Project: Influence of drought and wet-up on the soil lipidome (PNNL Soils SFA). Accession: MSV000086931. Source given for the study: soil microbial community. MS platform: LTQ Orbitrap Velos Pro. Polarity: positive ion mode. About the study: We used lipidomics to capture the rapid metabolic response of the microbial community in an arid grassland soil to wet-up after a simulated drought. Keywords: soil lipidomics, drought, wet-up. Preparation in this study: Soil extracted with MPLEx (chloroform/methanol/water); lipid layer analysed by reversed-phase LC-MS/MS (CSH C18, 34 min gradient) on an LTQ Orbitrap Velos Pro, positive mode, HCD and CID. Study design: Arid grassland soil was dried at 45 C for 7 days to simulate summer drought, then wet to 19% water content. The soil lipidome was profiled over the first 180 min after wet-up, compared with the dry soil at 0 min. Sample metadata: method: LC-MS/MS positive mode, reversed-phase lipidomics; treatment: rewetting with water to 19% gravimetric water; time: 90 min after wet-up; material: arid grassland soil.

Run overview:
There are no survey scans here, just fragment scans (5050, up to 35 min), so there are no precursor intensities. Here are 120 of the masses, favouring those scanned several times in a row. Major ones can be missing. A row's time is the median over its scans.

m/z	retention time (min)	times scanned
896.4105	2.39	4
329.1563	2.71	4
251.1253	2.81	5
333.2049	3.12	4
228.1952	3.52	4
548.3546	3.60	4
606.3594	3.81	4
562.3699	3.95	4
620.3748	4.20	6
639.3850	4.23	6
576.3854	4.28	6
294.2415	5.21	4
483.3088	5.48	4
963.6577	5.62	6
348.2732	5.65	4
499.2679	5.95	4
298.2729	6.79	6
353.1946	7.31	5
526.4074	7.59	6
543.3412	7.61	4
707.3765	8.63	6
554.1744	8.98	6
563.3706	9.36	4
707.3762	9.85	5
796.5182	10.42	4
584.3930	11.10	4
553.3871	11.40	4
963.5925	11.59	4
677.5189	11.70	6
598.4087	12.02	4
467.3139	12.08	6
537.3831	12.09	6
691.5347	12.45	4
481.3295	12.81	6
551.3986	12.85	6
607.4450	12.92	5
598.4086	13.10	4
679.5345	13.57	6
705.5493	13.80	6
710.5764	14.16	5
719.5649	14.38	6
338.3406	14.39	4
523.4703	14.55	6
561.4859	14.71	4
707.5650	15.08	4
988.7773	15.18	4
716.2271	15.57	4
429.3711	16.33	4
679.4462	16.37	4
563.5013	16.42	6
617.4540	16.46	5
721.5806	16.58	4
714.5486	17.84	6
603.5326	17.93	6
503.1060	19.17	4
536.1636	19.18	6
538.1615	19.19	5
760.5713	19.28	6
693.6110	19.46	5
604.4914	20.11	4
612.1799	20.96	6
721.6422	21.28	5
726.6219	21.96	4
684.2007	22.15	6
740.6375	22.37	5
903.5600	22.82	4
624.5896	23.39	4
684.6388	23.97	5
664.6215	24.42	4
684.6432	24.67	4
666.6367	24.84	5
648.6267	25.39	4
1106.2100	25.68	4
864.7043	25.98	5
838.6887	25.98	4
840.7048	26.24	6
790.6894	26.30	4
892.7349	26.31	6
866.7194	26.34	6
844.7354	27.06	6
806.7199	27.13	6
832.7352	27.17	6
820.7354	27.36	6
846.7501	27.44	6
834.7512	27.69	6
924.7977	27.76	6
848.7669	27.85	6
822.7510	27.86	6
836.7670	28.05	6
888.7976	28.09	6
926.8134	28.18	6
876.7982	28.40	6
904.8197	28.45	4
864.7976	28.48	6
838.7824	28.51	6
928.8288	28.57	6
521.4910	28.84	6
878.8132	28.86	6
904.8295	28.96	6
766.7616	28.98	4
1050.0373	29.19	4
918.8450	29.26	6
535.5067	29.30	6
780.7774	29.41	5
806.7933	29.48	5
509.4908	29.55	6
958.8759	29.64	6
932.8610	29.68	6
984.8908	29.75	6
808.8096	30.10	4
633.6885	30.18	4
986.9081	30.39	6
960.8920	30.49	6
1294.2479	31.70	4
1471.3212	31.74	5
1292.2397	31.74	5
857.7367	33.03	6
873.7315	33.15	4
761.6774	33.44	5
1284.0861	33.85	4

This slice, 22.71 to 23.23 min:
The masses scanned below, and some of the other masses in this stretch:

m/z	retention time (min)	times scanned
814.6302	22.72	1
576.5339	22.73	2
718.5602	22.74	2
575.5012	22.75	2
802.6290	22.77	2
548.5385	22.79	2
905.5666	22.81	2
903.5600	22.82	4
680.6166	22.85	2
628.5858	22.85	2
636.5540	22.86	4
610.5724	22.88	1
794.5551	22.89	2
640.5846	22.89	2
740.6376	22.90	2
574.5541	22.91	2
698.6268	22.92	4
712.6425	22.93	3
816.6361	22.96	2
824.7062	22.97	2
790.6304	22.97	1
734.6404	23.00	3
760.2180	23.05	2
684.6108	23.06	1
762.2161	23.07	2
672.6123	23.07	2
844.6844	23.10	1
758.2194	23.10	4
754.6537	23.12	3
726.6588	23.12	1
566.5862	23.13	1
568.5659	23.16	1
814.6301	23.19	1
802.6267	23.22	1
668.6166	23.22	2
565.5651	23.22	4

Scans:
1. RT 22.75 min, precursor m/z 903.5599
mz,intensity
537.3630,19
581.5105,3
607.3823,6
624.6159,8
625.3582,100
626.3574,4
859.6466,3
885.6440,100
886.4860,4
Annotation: Ion formula probably C55H75N4O7+. A better scan would help confirm this. Confidence 0.73.
Annotated peaks: 625.3582 C34H49N4O7+; 607.3823 C35H51N4O5+; 537.3630 C28H49N4O6+

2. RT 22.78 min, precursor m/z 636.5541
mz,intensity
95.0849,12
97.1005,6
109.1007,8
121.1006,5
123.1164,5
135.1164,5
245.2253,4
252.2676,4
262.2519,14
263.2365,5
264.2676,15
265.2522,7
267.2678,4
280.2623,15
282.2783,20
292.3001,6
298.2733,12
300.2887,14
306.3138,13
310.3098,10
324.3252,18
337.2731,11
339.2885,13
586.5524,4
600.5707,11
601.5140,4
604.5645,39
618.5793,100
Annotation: The ion is C39H74NO5+. Confidence 0.99. Class: Glycerolipids.
Annotated peaks: 339.2885 C21H39O3+; 337.2731 C21H37O3+; 324.3252 C21H42NO+; 310.3098 C20H40NO+; 306.3138 C21H40N+; 300.2887 C18H38NO2+; 298.2733 C18H36NO2+; 292.3001 C20H38N+; 282.2783 C18H36NO+; 280.2623 C18H34NO+; 265.2522 C18H33O+; 264.2676 C18H34N+; 263.2365 C18H31O+; 262.2519 C18H32N+; 245.2253 C18H29+; 135.1164 C10H15+; 123.1164 C9H15+; 121.1006 C9H13+; 109.1007 C8H13+; 97.1005 C7H13+; 95.0849 C7H11+

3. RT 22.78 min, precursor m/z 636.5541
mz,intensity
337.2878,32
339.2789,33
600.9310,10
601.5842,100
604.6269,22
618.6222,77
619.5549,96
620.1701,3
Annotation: Ion formula probably C39H74NO5+.

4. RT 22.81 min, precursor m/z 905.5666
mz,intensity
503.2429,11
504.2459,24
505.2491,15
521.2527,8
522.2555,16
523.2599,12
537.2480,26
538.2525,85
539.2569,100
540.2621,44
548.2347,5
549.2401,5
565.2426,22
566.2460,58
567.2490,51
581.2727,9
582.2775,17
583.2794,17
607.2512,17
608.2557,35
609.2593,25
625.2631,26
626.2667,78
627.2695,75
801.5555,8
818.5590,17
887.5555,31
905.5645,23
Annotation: Tentatively C=Cc1c(C)c2cc3nc(c4c5nc(cc6[nH]c(cc1[nH]2)c(C)c6CC)C(C)=C5C(=O)OC4(O)C(=O)OC)C(CCC(=O)OCC=C(C)CCCC(C)CCCC(C)CCCC(C)C)C3C or a related isomer (C55H74N4O7, [M+H]+). The selected precursor is its M+2 isotope peak. Confidence 0.57.

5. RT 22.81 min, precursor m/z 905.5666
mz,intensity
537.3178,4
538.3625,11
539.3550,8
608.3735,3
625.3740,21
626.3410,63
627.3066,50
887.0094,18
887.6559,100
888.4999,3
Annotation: Ion formula probably C55H75N4O7+. The selected precursor is its M+2 isotope peak.

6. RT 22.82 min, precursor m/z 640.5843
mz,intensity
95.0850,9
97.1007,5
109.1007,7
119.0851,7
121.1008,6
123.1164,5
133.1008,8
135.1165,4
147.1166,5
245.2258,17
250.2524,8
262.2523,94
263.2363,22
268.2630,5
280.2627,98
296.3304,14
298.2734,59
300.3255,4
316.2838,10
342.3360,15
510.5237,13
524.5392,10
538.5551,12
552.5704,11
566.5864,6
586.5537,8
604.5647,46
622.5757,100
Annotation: Tentatively the lipid Cer 39:1;O4 (C39H77NO5, [M+H]+). Confidence 0.59.
Annotated peaks: 622.5757 C39H76NO4+ (H2O lost); 604.5647 C39H74NO3+ (2 H2O lost); 586.5537 C39H72NO2+ (3 H2O lost); 566.5864 C37H76NO2+ (C2H2O3 lost); 552.5704 C36H74NO2+ (C3H4O3 lost); 538.5551 C35H72NO2+ (C4H6O3 lost); 524.5392 C34H70NO2+ (C5H8O3 lost); 510.5237 C33H68NO2+ (C6H10O3 lost); 342.3360 C21H44NO2+; 316.2838 C18H38NO3+; 300.3255 C19H42NO+; 298.2734 C18H36NO2+; 296.3304 C20H42N+; 280.2627 C18H34NO+; 268.2630 C17H34NO+; 263.2363 C18H31O+; 262.2523 C18H32N+; 250.2524 C17H32N+; 245.2258 C18H29+; 147.1166 C11H15+; 135.1165 C10H15+; 133.1008 C10H13+; 123.1164 C9H15+; 121.1008 C9H13+; 119.0851 C9H11+; 109.1007 C8H13+; 97.1007 C7H13+; 95.0850 C7H11+

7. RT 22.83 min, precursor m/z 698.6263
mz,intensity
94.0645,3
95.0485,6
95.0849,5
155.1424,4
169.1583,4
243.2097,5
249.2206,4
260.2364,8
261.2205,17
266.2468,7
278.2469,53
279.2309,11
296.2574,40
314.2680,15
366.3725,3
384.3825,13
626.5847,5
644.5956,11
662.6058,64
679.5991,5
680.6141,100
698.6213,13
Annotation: Likely formula C42H83NO6 ([M+H]+, ion C42H84NO6+). Confidence 0.99.
Annotated peaks: 698.6213 C42H84NO6+ precursor; 680.6141 C42H82NO5+ (H2O lost); 662.6058 C42H80NO4+ (2 H2O lost); 644.5956 C42H78NO3+ (3 H2O lost); 626.5847 C42H76NO2+; 384.3825 C24H50NO2+; 314.2680 C18H36NO3+; 296.2574 C18H34NO2+; 279.2309 C18H31O2+; 278.2469 C18H32NO+; 266.2468 C17H32NO+; 261.2205 C18H29O+; 260.2364 C18H30N+; 249.2206 C17H29O+; 243.2097 C18H27+; 169.1583 C11H21O+; 95.0849 C7H11+; 95.0485 C6H7O+

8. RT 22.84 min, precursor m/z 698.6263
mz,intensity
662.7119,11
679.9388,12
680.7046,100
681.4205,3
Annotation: Ion formula probably C42H84NO6+. This ion alone may not settle the call. Some main peaks are unassigned, so the spectrum may be mixed.

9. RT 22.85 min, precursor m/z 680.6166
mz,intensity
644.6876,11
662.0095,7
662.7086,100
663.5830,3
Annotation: Comes out with scan 7, and the two masses fit one molecule, C42H83NO6, as [M+H]+ there and [M+H-H2O]+ here. So this ion is probably C42H82NO5+.

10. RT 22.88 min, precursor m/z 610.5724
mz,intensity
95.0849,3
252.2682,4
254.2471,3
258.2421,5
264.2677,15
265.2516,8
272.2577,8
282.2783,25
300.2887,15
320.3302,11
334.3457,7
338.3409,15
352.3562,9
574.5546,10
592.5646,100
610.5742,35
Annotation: Ion formula probably C38H76NO4+. Confidence 0.78.
Annotated peaks: 610.5742 C38H76NO4+ precursor; 592.5646 C38H74NO3+ (H2O lost); 574.5546 C38H72NO2+ (2 H2O lost); 352.3562 C23H46NO+; 338.3409 C22H44NO+; 334.3457 C23H44N+; 320.3302 C22H42N+; 300.2887 C18H38NO2+; 282.2783 C18H36NO+; 272.2577 C16H34NO2+; 265.2516 C18H33O+; 264.2677 C18H34N+; 258.2421 C15H32NO2+; 252.2682 C17H34N+

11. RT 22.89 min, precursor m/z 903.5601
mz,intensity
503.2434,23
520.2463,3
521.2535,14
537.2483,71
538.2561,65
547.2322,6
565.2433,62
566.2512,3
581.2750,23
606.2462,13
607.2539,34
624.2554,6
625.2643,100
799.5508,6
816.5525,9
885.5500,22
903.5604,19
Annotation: Tentatively C=Cc1c(C)c2cc3nc(c4c5nc(cc6[nH]c(cc1[nH]2)c(C)c6CC)C(C)=C5C(=O)OC4(O)C(=O)OC)C(CCC(=O)OCC=C(C)CCCC(C)CCCC(C)CCCC(C)C)C3C or a related isomer (C55H74N4O7, [M+H]+). Confidence 0.63. Class: Tetrapyrroles and derivatives.
Annotated peaks: 903.5604 C55H75N4O7+ precursor; 885.5500 C55H73N4O6+ (H2O lost); 625.2643 C35H37N4O7+; 607.2539 C35H35N4O6+; 606.2462 C37H36NO7+; 581.2750 C34H37N4O5+; 565.2433 C33H33N4O5+; 547.2322 C33H31N4O4+; 538.2561 C34H36NO5+; 537.2483 C32H33N4O4+

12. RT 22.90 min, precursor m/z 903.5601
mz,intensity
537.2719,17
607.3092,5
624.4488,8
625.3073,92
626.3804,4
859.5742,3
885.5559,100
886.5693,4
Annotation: Ion formula probably C55H75N4O7+. A better scan would help confirm this.

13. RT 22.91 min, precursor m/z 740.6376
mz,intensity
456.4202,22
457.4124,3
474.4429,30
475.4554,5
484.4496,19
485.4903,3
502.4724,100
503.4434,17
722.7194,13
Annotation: The ion is C44H86NO7+. Confidence 0.98. Class: Glycerolipids. A better scan would help confirm this.
Annotated peaks: 502.4724 C34H62O2+•; 474.4429 C32H58O2+•

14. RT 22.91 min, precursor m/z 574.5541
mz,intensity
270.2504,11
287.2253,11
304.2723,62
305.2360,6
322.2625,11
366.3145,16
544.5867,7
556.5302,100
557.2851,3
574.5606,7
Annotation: The ion is C38H72NO2+. A better scan would help confirm this. Some main peaks are unassigned, so the spectrum may be mixed.

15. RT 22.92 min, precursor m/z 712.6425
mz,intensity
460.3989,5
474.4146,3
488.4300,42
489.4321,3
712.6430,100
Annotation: Ion formula probably C43H86NO6+. Confidence 0.52.
Annotated peaks: 712.6430 C43H86NO6+ precursor; 488.4300 C28H58NO5+; 474.4146 C27H56NO5+; 460.3989 C26H54NO5+

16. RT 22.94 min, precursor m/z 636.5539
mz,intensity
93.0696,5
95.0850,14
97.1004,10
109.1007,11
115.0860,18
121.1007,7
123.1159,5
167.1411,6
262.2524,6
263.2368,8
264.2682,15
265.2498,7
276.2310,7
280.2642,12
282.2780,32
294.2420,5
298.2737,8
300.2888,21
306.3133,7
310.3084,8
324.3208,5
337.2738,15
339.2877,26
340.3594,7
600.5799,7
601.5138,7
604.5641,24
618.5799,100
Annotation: The ion is C39H74NO5+.

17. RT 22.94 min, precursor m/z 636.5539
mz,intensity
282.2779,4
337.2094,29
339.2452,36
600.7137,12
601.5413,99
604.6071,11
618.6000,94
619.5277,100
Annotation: Ion formula probably C39H74NO5+. Confidence 0.76.
Annotated peaks: 619.5277 C39H71O5+ (NH3 lost); 601.5413 C39H71NO3+•

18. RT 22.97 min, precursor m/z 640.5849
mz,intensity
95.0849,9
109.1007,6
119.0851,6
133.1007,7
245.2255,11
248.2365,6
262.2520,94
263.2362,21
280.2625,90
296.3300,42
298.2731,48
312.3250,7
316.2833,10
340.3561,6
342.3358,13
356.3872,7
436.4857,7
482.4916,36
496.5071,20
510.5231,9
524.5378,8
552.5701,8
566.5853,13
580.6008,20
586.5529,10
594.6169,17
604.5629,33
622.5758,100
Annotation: Tentatively the lipid Cer 39:1;O4 (C39H77NO5, [M+H]+). Confidence 0.58.
Annotated peaks: 622.5758 C39H76NO4+ (H2O lost); 604.5629 C39H74NO3+ (2 H2O lost); 586.5529 C39H72NO2+ (3 H2O lost); 566.5853 C37H76NO2+ (C2H2O3 lost); 552.5701 C36H74NO2+ (C3H4O3 lost); 524.5378 C34H70NO2+ (C5H8O3 lost); 510.5231 C33H68NO2+ (C6H10O3 lost); 496.5071 C32H66NO2+ (C7H12O3 lost); 482.4916 C31H64NO2+ (C8H14O3 lost); 436.4857 C30H62N+; 356.3872 C23H50NO+; 342.3358 C21H44NO2+; 340.3561 C22H46NO+; 316.2833 C18H38NO3+; 312.3250 C20H42NO+; 298.2731 C18H36NO2+; 296.3300 C20H42N+; 280.2625 C18H34NO+; 263.2362 C18H31O+; 262.2520 C18H32N+; 248.2365 C17H30N+; 245.2255 C18H29+; 133.1007 C10H13+; 119.0851 C9H11+; 109.1007 C8H13+; 95.0849 C7H11+

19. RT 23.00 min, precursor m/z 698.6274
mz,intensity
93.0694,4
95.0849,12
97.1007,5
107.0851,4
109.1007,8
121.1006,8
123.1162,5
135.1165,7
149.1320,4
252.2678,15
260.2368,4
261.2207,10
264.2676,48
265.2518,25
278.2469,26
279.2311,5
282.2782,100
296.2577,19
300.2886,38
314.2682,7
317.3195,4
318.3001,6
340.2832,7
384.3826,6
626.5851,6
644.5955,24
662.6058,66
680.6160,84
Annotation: Likely formula C42H83NO6 ([M+H]+, ion C42H84NO6+). Confidence 0.96. Class: Sphingolipids.
Annotated peaks: 680.6160 C42H82NO5+ (H2O lost); 662.6058 C42H80NO4+ (2 H2O lost); 644.5955 C42H78NO3+ (3 H2O lost); 626.5851 C42H76NO2+; 384.3826 C24H50NO2+; 340.2832 C20H38NO3+; 318.3001 C18H40NO3+; 317.3195 C23H41+; 314.2682 C18H36NO3+; 300.2886 C18H38NO2+; 296.2577 C18H34NO2+; 282.2782 C18H36NO+; 279.2311 C18H31O2+; 278.2469 C18H32NO+; 265.2518 C18H33O+; 264.2676 C18H34N+; 261.2207 C18H29O+; 260.2368 C18H30N+; 252.2678 C17H34N+; 149.1320 C11H17+; 135.1165 C10H15+; 123.1162 C9H15+; 121.1006 C9H13+; 109.1007 C8H13+; 107.0851 C8H11+; 97.1007 C7H13+; 95.0849 C7H11+; 93.0694 C7H9+

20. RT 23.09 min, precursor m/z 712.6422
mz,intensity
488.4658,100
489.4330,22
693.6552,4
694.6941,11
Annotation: Ranked ion formulas (unconfirmed): C43H86NO6+, score 0.63. The first would be C43H82O6 as [M+NH4]+. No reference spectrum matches.

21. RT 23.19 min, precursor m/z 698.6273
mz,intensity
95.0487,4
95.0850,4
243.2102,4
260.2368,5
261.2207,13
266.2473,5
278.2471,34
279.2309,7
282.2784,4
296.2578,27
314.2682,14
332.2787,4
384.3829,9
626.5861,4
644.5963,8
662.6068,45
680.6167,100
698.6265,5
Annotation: Likely formula C42H83NO6 ([M+H]+, ion C42H84NO6+). Confidence 0.99.
Annotated peaks: 698.6265 C42H84NO6+ precursor; 680.6167 C42H82NO5+ (H2O lost); 662.6068 C42H80NO4+ (2 H2O lost); 644.5963 C42H78NO3+ (3 H2O lost); 384.3829 C24H50NO2+; 332.2787 C18H38NO4+; 314.2682 C18H36NO3+; 296.2578 C18H34NO2+; 282.2784 C18H36NO+; 279.2309 C18H31O2+; 278.2471 C18H32NO+; 266.2473 C17H32NO+; 261.2207 C18H29O+; 260.2368 C18H30N+; 95.0850 C7H11+; 95.0487 C6H7O+

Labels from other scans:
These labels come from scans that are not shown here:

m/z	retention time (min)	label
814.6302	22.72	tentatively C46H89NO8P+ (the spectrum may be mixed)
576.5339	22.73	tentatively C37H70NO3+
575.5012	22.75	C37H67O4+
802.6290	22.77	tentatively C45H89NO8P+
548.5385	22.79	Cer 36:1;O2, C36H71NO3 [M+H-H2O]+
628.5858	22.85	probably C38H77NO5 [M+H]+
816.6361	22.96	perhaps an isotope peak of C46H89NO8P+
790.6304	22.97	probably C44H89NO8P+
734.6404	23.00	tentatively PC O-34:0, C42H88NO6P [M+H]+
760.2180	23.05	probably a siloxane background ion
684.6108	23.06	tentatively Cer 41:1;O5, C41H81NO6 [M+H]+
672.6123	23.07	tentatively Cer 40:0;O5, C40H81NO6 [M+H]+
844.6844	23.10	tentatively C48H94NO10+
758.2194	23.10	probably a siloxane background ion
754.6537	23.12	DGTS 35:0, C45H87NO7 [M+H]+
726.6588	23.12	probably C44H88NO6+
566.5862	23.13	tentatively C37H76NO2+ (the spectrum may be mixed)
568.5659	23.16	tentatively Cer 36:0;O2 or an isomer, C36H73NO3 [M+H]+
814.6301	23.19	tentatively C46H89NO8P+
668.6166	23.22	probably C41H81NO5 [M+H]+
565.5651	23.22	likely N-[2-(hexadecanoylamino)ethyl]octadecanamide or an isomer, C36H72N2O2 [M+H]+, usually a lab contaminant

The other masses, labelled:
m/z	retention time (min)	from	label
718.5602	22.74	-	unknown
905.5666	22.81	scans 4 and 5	perhaps an isotope peak of C55H75N4O7+
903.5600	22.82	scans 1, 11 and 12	tentatively C=Cc1c(C)c2cc3nc(c4c5nc(cc6[nH]c(cc1[nH]2)c(C)c6CC)C(C)=C5C(=O)OC4(O)C(=O)OC)C(CCC(=O)OCC=C(C)CCCC(C)CCCC(C)CCCC(C)C)C3C or an isomer, C55H74N4O7 [M+H]+
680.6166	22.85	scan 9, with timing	probably [M+H-H2O]+ of the molecule that gives 698.6268 (C42H83NO6)
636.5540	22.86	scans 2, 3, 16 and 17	C39H74NO5+
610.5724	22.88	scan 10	tentatively C38H76NO4+
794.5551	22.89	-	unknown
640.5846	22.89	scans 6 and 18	tentatively Cer 39:1;O4, C39H77NO5 [M+H]+
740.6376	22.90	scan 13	probably C44H86NO7+
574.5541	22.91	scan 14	probably C38H72NO2+ (the spectrum may be mixed)
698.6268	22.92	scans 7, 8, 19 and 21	probably C42H83NO6 [M+H]+
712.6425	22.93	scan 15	tentatively C43H86NO6+
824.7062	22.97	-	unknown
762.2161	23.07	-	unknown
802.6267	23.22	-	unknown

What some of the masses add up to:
- At 22.92 min, 2 masses probably come from one molecule, C42H83NO6: 698.6268 [M+H]+ and 680.6166 [M+H-H2O]+.